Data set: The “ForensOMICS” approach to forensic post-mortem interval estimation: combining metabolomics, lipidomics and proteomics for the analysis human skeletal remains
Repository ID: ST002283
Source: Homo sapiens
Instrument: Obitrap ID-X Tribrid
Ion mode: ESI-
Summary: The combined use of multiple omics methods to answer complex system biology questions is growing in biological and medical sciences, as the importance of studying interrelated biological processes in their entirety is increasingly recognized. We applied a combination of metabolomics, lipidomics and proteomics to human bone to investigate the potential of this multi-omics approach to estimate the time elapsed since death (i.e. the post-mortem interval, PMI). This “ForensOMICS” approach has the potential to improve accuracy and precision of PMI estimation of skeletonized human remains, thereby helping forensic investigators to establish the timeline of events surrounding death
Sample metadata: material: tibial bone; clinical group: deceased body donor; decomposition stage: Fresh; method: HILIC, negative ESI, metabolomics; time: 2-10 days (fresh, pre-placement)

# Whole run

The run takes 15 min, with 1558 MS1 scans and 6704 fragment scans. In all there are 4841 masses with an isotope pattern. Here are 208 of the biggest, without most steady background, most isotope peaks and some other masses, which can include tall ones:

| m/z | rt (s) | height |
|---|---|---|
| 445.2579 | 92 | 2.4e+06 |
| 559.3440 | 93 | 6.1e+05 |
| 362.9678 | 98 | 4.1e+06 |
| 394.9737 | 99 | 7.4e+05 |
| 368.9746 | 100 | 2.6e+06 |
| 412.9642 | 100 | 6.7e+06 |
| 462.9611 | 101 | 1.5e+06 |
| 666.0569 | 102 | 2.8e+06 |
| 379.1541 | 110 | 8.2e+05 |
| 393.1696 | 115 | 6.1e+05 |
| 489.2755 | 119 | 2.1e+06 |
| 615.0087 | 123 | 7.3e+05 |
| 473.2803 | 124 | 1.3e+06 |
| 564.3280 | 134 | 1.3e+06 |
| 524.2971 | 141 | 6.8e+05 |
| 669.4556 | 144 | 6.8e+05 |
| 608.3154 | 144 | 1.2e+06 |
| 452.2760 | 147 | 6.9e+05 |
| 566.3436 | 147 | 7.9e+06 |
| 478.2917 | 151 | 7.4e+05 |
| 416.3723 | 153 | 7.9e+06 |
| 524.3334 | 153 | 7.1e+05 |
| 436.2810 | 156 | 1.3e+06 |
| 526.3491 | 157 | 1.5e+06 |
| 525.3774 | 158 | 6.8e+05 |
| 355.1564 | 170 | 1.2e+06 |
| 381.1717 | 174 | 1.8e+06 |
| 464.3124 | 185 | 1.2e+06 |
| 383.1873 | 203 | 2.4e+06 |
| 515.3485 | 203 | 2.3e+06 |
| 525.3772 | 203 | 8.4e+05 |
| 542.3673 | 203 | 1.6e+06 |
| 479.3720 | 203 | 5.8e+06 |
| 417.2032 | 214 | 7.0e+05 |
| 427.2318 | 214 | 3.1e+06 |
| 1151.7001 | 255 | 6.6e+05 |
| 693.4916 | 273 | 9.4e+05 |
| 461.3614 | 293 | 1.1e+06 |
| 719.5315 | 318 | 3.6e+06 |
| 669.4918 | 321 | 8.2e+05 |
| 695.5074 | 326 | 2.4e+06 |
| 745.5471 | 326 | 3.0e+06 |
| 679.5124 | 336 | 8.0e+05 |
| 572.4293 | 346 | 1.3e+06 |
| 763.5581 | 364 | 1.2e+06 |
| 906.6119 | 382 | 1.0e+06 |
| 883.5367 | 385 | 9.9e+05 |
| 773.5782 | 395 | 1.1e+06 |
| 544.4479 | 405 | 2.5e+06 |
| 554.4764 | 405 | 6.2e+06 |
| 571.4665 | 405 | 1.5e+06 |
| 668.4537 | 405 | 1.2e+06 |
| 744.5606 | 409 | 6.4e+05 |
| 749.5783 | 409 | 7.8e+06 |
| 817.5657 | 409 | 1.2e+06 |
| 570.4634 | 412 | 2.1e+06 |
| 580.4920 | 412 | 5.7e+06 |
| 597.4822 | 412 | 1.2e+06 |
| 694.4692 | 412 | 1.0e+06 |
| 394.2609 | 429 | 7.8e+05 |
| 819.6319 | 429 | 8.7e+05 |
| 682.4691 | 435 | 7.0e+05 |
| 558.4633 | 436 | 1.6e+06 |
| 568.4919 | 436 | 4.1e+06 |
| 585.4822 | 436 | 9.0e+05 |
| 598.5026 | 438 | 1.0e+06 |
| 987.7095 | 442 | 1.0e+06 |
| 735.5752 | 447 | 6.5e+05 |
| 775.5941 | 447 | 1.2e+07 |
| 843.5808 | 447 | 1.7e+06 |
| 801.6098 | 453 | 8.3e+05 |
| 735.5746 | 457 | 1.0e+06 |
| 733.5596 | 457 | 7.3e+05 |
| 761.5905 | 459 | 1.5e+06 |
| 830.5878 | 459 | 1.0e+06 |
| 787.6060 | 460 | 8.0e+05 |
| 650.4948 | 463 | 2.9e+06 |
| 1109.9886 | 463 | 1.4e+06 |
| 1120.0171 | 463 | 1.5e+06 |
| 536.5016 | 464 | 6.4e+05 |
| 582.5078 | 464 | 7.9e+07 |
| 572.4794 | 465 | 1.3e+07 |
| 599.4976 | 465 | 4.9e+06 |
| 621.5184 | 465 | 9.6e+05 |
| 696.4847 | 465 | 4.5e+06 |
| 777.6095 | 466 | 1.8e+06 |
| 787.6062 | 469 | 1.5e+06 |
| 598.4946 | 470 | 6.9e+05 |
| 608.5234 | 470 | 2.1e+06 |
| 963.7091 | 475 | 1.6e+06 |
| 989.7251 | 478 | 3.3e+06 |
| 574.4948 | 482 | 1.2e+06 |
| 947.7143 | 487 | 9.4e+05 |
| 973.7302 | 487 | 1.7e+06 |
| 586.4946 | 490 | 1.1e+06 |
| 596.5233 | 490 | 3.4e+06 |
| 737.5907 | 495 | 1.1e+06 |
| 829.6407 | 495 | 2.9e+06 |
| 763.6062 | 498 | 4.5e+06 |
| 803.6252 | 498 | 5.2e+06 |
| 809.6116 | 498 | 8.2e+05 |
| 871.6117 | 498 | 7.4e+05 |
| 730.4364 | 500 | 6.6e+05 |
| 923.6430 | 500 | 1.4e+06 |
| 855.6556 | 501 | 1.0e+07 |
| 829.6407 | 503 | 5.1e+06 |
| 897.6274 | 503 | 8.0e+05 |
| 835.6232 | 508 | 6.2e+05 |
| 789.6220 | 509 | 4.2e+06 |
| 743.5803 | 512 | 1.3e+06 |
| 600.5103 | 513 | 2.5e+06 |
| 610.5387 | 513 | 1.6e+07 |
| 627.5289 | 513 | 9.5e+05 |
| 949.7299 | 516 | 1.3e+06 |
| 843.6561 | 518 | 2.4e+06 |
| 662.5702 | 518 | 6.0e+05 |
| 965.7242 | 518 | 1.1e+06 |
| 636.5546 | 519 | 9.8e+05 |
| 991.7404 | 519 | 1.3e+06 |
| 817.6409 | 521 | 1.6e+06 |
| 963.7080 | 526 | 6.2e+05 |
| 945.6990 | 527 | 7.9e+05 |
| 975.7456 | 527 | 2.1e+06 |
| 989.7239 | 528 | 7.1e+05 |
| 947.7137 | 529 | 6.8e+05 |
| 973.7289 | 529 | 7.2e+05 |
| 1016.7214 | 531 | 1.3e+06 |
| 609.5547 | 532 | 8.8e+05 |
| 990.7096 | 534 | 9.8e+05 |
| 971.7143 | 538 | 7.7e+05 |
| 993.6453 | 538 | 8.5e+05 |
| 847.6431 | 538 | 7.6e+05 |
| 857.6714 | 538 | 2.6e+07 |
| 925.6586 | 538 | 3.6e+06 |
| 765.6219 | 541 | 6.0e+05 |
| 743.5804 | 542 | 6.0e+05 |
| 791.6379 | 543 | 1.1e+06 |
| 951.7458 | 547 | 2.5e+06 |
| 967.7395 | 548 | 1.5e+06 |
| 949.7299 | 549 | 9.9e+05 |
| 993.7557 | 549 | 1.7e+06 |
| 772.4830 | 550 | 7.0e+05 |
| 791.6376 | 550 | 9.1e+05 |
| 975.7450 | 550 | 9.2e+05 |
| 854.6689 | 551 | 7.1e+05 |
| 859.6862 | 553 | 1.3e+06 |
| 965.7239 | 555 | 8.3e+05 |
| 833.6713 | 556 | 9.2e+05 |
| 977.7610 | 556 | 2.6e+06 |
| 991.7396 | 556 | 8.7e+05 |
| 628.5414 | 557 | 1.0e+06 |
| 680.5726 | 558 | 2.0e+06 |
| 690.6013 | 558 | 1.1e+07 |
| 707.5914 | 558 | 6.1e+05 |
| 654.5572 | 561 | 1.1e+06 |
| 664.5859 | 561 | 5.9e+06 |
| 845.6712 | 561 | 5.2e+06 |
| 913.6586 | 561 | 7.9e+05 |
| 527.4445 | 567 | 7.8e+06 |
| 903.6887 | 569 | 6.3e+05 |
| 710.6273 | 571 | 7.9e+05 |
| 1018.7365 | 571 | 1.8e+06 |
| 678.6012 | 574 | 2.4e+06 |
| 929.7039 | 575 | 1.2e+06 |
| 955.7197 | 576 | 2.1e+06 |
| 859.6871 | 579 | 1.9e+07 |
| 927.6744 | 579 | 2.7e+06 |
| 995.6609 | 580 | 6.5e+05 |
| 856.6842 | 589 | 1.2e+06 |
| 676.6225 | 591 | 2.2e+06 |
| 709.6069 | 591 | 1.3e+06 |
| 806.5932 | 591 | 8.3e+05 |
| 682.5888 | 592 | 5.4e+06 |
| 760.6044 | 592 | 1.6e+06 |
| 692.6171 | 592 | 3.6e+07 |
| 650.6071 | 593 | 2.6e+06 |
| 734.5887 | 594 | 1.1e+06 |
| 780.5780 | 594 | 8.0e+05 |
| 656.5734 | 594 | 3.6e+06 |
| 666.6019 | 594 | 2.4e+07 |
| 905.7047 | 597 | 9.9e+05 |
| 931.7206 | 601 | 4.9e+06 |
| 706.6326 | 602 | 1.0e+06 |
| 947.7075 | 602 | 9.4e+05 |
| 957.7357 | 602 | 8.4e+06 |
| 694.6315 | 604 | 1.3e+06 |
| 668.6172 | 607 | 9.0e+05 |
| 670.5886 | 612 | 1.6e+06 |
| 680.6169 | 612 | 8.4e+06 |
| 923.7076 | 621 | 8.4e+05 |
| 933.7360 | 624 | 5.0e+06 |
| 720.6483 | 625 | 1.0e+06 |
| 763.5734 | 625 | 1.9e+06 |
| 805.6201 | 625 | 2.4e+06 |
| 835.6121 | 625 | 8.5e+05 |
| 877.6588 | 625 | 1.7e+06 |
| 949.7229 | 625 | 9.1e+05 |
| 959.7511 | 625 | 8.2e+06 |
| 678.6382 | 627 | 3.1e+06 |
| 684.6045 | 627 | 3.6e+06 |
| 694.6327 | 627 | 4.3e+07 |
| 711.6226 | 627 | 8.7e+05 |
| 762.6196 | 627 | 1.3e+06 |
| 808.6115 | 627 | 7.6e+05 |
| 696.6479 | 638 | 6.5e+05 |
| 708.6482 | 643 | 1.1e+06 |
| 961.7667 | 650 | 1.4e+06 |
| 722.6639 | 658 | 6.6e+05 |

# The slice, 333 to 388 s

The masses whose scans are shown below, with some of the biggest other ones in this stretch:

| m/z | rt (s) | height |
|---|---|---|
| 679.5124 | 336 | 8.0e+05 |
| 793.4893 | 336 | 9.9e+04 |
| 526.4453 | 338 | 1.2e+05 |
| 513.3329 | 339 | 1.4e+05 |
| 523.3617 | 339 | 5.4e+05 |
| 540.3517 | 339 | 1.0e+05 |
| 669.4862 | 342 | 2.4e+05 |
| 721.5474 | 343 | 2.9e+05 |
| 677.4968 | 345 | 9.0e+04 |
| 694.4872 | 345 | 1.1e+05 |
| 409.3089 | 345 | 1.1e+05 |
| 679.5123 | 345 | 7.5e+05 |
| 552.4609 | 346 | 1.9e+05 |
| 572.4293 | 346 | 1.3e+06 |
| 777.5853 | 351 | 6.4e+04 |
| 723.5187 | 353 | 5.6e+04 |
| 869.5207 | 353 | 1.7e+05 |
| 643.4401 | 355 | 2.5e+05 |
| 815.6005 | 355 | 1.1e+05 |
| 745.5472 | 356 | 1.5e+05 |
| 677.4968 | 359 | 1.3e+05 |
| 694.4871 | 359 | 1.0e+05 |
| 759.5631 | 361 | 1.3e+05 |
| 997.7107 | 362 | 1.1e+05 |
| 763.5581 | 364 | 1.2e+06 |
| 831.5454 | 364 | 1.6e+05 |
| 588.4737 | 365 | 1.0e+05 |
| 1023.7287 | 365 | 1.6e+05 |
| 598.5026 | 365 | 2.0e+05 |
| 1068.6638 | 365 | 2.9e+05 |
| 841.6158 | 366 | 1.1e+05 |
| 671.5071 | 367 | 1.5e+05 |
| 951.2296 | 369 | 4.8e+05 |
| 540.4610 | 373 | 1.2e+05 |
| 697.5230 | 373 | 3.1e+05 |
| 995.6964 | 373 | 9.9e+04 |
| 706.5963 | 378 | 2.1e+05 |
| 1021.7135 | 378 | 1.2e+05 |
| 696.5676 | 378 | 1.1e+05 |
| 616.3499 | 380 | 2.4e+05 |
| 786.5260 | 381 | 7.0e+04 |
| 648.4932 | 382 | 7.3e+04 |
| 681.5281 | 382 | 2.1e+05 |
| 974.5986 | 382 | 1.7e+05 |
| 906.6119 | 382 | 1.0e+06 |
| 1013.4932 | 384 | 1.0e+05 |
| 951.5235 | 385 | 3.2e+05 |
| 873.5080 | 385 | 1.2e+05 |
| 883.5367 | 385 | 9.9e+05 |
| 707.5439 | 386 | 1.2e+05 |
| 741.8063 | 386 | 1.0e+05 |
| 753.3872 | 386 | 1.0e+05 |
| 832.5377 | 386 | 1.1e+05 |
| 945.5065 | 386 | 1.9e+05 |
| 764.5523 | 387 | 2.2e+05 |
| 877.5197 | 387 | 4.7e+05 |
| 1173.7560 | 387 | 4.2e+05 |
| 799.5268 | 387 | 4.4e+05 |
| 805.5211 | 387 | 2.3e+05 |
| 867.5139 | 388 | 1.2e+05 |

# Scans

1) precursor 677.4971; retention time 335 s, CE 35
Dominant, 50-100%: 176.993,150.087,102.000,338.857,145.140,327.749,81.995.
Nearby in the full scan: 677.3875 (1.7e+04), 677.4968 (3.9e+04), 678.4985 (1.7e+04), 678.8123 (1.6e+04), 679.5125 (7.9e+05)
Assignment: Ion formula probably C40H69O8-. A better scan would help confirm this. Much of the strong signal is not assigned to this ion.

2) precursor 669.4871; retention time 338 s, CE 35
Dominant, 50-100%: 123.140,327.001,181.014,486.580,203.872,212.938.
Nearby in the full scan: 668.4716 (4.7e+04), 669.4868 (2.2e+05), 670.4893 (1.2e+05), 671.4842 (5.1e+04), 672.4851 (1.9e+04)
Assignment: Ion formula probably C38H69O9-. This ion alone may not settle the call. Much of the strong signal is not assigned to this ion.

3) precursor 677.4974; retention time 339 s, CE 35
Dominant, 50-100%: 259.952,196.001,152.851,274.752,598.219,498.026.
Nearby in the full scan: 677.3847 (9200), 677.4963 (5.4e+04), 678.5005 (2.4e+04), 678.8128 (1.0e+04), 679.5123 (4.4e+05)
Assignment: Ion formula probably C40H69O8-. A better scan would help confirm this. Much of the strong signal is not assigned to this ion.

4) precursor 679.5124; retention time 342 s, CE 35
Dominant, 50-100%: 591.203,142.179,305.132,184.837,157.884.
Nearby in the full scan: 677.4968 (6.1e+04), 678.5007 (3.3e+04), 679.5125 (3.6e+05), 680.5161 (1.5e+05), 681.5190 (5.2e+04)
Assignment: Ion formula probably C40H71O8-. A better scan would help confirm this. Much of the strong signal is not assigned to this ion.

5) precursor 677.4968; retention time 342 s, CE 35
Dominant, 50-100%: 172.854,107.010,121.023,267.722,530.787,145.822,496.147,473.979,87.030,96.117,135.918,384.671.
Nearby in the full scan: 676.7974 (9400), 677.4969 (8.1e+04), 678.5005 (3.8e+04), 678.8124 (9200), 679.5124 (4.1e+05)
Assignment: Ion formula probably C40H69O8-. A better scan would help confirm this. Much of the strong signal is not assigned to this ion.

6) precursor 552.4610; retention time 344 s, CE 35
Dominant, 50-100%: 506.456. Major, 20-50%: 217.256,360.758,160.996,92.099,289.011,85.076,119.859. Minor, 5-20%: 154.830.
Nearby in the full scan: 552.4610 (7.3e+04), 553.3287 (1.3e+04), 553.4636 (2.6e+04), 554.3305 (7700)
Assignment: Ion formula probably C33H62NO5-. Much of the strong signal is not assigned to this ion.

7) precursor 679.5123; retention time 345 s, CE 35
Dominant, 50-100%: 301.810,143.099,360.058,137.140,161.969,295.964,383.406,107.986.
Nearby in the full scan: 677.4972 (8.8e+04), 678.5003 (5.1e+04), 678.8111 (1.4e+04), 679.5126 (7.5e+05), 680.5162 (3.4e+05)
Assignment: Ion formula probably C40H71O8-. A better scan would help confirm this. Much of the strong signal is not assigned to this ion.

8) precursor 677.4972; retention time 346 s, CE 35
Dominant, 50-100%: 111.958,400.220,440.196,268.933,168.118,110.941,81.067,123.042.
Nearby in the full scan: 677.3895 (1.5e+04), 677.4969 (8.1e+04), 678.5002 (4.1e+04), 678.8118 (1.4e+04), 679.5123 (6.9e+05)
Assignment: Ion formula probably C40H69O8-. A better scan would help confirm this. Much of the strong signal is not assigned to this ion.

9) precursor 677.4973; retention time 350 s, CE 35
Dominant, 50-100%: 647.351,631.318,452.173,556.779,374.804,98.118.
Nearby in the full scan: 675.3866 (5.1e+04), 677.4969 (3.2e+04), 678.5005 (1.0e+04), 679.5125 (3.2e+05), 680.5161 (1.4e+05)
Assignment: Ion formula probably C40H69O8-. A better scan would help confirm this. Much of the strong signal is not assigned to this ion.

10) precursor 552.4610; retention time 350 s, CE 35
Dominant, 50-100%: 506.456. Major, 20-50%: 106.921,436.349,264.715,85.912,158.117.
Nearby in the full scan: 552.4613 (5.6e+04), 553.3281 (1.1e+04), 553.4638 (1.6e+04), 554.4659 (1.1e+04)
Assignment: Ion formula probably C33H62NO5-. Much of the strong signal is not assigned to this ion.

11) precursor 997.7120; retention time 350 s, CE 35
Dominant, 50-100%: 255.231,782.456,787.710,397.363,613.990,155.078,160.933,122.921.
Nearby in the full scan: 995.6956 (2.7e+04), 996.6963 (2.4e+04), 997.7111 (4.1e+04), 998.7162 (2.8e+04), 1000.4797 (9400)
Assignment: Tentatively the lipid PI O-47:4 (C56H103O12P, [M-H]-). Much of the strong signal is not assigned to this ion.

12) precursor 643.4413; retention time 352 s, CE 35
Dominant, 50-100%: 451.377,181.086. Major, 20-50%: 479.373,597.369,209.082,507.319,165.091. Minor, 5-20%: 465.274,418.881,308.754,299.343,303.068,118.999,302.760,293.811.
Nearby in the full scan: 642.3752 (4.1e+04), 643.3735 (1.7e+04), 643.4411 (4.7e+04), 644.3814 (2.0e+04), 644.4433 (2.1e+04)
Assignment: Ion formula probably C35H63O10-.
Peaks: 118.999 = C3H3O5-; 165.091 = C10H13O2-; 181.086 = C10H13O3-; 209.082 = C11H13O4-; 303.068 = C12H15O9-; 451.377 = C28H51O4-; 479.373 = C29H51O5-; 507.319 = C25H47O10-

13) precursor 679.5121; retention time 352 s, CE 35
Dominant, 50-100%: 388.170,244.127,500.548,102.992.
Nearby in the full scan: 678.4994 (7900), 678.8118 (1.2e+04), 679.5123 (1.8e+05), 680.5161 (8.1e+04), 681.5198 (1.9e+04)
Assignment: Ion formula probably C40H71O8-. A better scan would help confirm this. Much of the strong signal is not assigned to this ion.

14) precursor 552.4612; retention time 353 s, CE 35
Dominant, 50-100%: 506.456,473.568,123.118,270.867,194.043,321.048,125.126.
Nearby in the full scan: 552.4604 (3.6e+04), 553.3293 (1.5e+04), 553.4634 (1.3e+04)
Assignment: Ion formula probably C33H62NO5-. Much of the strong signal is not assigned to this ion.

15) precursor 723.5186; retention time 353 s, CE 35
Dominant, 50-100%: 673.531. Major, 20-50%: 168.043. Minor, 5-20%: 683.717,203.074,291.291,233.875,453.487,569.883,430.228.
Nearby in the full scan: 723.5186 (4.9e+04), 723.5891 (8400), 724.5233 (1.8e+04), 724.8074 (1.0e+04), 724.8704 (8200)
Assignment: Formula candidates: C38H77ClN2O6P-, score 0.16.

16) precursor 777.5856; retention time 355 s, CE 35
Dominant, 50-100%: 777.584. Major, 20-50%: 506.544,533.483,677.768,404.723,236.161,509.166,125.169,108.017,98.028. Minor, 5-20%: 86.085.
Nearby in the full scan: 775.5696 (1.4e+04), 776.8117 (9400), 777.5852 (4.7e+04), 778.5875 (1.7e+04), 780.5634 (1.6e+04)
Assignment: Composition C46H81O9-; not identified further. A better scan would help confirm this.

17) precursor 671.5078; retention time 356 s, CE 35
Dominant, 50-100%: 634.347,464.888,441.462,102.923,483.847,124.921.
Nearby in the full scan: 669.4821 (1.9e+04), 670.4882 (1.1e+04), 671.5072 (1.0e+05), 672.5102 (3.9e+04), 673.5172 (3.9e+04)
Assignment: Reads as inorganic or metal-containing ion.

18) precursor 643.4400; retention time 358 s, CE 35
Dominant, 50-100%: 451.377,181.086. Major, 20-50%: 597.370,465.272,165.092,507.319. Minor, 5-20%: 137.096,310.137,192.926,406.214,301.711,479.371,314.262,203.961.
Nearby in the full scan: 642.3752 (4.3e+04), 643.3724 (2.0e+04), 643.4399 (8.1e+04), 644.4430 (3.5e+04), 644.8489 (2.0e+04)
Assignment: Ion formula probably C35H63O10-.
Peaks: 137.096 = C9H13O-; 165.092 = C10H13O2-; 181.086 = C10H13O3-; 451.377 = C28H51O4-; 465.272 = C22H41O10-; 479.371 = C29H51O5-; 507.319 = C25H47O10-

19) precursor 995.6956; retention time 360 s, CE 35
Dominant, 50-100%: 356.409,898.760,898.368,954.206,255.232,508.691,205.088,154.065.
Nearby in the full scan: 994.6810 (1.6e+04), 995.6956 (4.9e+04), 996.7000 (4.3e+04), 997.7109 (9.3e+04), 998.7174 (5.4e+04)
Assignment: Ion formula probably C56H100O12P-. A better scan would help confirm this. Much of the strong signal is not assigned to this ion.

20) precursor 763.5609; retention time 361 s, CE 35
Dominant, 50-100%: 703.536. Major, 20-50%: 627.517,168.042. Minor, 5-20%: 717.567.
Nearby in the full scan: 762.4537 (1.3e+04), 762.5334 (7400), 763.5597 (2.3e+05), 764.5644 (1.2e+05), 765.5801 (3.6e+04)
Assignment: Probably SM 34:1;O3, C39H79N2O7P, as [M+HCOO]-. A better scan would help confirm this.
Peaks: 168.042 = C4H11NO4P-; 703.536 = C38H76N2O7P- loss of C2H4O2

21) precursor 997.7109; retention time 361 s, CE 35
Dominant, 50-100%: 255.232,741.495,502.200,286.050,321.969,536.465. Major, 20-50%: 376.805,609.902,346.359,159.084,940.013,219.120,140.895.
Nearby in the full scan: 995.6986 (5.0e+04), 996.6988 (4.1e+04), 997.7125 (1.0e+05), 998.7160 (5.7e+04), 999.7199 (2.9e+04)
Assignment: Tentatively the lipid PI O-47:4 (C56H103O12P, [M-H]-).

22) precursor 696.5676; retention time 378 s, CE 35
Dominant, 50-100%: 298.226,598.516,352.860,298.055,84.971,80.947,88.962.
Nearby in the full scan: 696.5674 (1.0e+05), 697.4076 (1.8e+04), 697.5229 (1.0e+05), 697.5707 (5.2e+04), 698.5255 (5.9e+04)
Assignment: Reads as inorganic or metal-containing ion.

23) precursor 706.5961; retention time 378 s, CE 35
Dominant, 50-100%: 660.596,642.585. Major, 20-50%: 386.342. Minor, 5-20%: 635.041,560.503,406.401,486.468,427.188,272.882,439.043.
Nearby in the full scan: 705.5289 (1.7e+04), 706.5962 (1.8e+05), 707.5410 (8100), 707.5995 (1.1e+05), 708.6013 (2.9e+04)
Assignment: Formula candidates: C43H80NO6-, score 0.64. Assuming C43H80NO6-: assigned product ions: 660.596 C42H78NO4-, 642.585 C42H76NO3-, 560.503 C36H66NO3-, 486.468 C33H60NO-, 406.401 C27H52NO-, 386.342 C26H44NO-.

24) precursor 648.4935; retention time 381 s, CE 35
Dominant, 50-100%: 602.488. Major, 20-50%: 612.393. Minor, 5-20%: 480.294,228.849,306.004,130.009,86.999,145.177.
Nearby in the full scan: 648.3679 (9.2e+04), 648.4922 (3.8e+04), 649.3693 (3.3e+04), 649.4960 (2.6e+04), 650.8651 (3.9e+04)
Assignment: Composition C37H66N3O6-; not identified further. A better scan would help confirm this. The spectrum may be mixed.
Peaks: 602.488 = C36H64N3O4- loss of CH2O2

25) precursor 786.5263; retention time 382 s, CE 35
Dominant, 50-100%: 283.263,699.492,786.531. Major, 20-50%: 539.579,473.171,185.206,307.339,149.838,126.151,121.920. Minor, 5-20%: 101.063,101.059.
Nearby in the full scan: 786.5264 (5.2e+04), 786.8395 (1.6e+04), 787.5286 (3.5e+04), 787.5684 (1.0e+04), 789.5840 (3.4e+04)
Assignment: Tentatively the lipid PS 36:2 (C42H78NO10P, [M-H]-).
Peaks: 101.059 = C5H9O2-; 283.263 = C18H35O2-; 307.339 = C22H43-; 699.492 = C39H72O8P- loss of C3H5NO2; 786.531 = C42H77NO10P- (precursor)

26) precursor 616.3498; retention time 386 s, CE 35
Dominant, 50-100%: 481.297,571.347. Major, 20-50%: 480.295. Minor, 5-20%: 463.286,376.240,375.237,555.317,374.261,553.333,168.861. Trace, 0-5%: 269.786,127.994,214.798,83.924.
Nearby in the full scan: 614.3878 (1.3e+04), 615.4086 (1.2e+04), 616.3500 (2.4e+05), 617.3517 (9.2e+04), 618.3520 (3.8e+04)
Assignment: Formula candidates: C34H50NO9-, score 0.23; C31H54NO9S-, score 0.22.

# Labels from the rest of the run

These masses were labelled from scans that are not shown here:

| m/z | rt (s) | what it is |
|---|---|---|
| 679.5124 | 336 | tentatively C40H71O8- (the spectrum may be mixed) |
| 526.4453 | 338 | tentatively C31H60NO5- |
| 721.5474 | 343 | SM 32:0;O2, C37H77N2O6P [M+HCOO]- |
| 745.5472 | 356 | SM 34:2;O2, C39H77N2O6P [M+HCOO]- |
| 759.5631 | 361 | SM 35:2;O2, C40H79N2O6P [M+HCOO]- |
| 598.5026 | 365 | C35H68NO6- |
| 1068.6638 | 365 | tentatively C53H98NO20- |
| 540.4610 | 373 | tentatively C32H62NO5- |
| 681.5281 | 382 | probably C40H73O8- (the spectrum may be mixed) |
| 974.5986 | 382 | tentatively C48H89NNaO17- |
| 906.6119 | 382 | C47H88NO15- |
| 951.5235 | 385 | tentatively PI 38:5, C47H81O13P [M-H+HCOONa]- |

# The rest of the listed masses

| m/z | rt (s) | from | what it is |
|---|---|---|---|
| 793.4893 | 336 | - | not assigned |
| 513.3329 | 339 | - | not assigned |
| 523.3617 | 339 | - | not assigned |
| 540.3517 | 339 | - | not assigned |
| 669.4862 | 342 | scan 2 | tentatively C38H69O9- (the spectrum may be mixed) |
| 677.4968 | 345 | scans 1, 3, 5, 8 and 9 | tentatively C40H69O8- (the spectrum may be mixed) |
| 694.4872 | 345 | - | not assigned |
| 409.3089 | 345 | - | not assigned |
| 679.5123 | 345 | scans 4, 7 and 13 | tentatively C40H71O8- (the spectrum may be mixed) |
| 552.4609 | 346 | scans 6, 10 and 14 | tentatively C33H62NO5- (the spectrum may be mixed) |
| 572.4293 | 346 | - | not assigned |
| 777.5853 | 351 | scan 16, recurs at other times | probably C46H81O9- (perhaps background, or a peak's tail) |
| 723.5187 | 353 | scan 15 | not assigned |
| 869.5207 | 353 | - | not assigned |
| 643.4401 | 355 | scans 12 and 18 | tentatively C35H63O10- |
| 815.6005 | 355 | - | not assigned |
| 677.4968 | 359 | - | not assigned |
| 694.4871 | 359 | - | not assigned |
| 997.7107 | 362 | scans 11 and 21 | tentatively PI O-47:4, C56H103O12P [M-H]- (the spectrum may be mixed) |
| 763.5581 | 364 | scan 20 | likely SM 34:1;O3, C39H79N2O7P [M+HCOO]- |
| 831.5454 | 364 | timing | probably [M+HCOO+HCOONa]- of the molecule that gives 763.5581 (likely SM 34:1;O3) |
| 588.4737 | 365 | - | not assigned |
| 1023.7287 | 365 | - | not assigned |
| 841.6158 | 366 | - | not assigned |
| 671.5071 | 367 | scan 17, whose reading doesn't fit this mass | not assigned |
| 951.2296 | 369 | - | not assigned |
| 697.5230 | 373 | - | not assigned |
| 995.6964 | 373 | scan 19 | tentatively C56H100O12P- (the spectrum may be mixed) |
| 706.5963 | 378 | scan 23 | not assigned |
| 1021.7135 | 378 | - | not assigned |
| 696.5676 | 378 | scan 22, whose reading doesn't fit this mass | not assigned |
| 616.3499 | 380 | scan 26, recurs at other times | not assigned (perhaps background, or a peak's tail) |
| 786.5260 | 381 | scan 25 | tentatively PS 36:2, C42H78NO10P [M-H]- |
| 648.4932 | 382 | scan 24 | probably C37H66N3O6- (the spectrum may be mixed) |
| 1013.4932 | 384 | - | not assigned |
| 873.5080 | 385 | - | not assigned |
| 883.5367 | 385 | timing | probably [M-H]- of the molecule that gives 951.5235 (tentatively PI 38:5) |
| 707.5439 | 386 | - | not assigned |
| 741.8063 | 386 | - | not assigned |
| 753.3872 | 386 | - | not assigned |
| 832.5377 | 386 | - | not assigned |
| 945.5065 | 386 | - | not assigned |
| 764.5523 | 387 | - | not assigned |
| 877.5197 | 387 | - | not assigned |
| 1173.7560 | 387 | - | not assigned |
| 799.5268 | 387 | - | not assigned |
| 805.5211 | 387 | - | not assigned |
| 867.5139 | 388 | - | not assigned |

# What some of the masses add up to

- At 364 s, 2 masses probably come from one molecule, likely SM 34:1;O3 (C39H79N2O7P): 763.5581 [M+HCOO]- and 831.5454 [M+HCOO+HCOONa]-.
- At 385 s, 2 masses probably come from one molecule, tentatively PI 38:5 (C47H81O13P): 951.5235 [M-H+HCOONa]- and 883.5367 [M-H]-.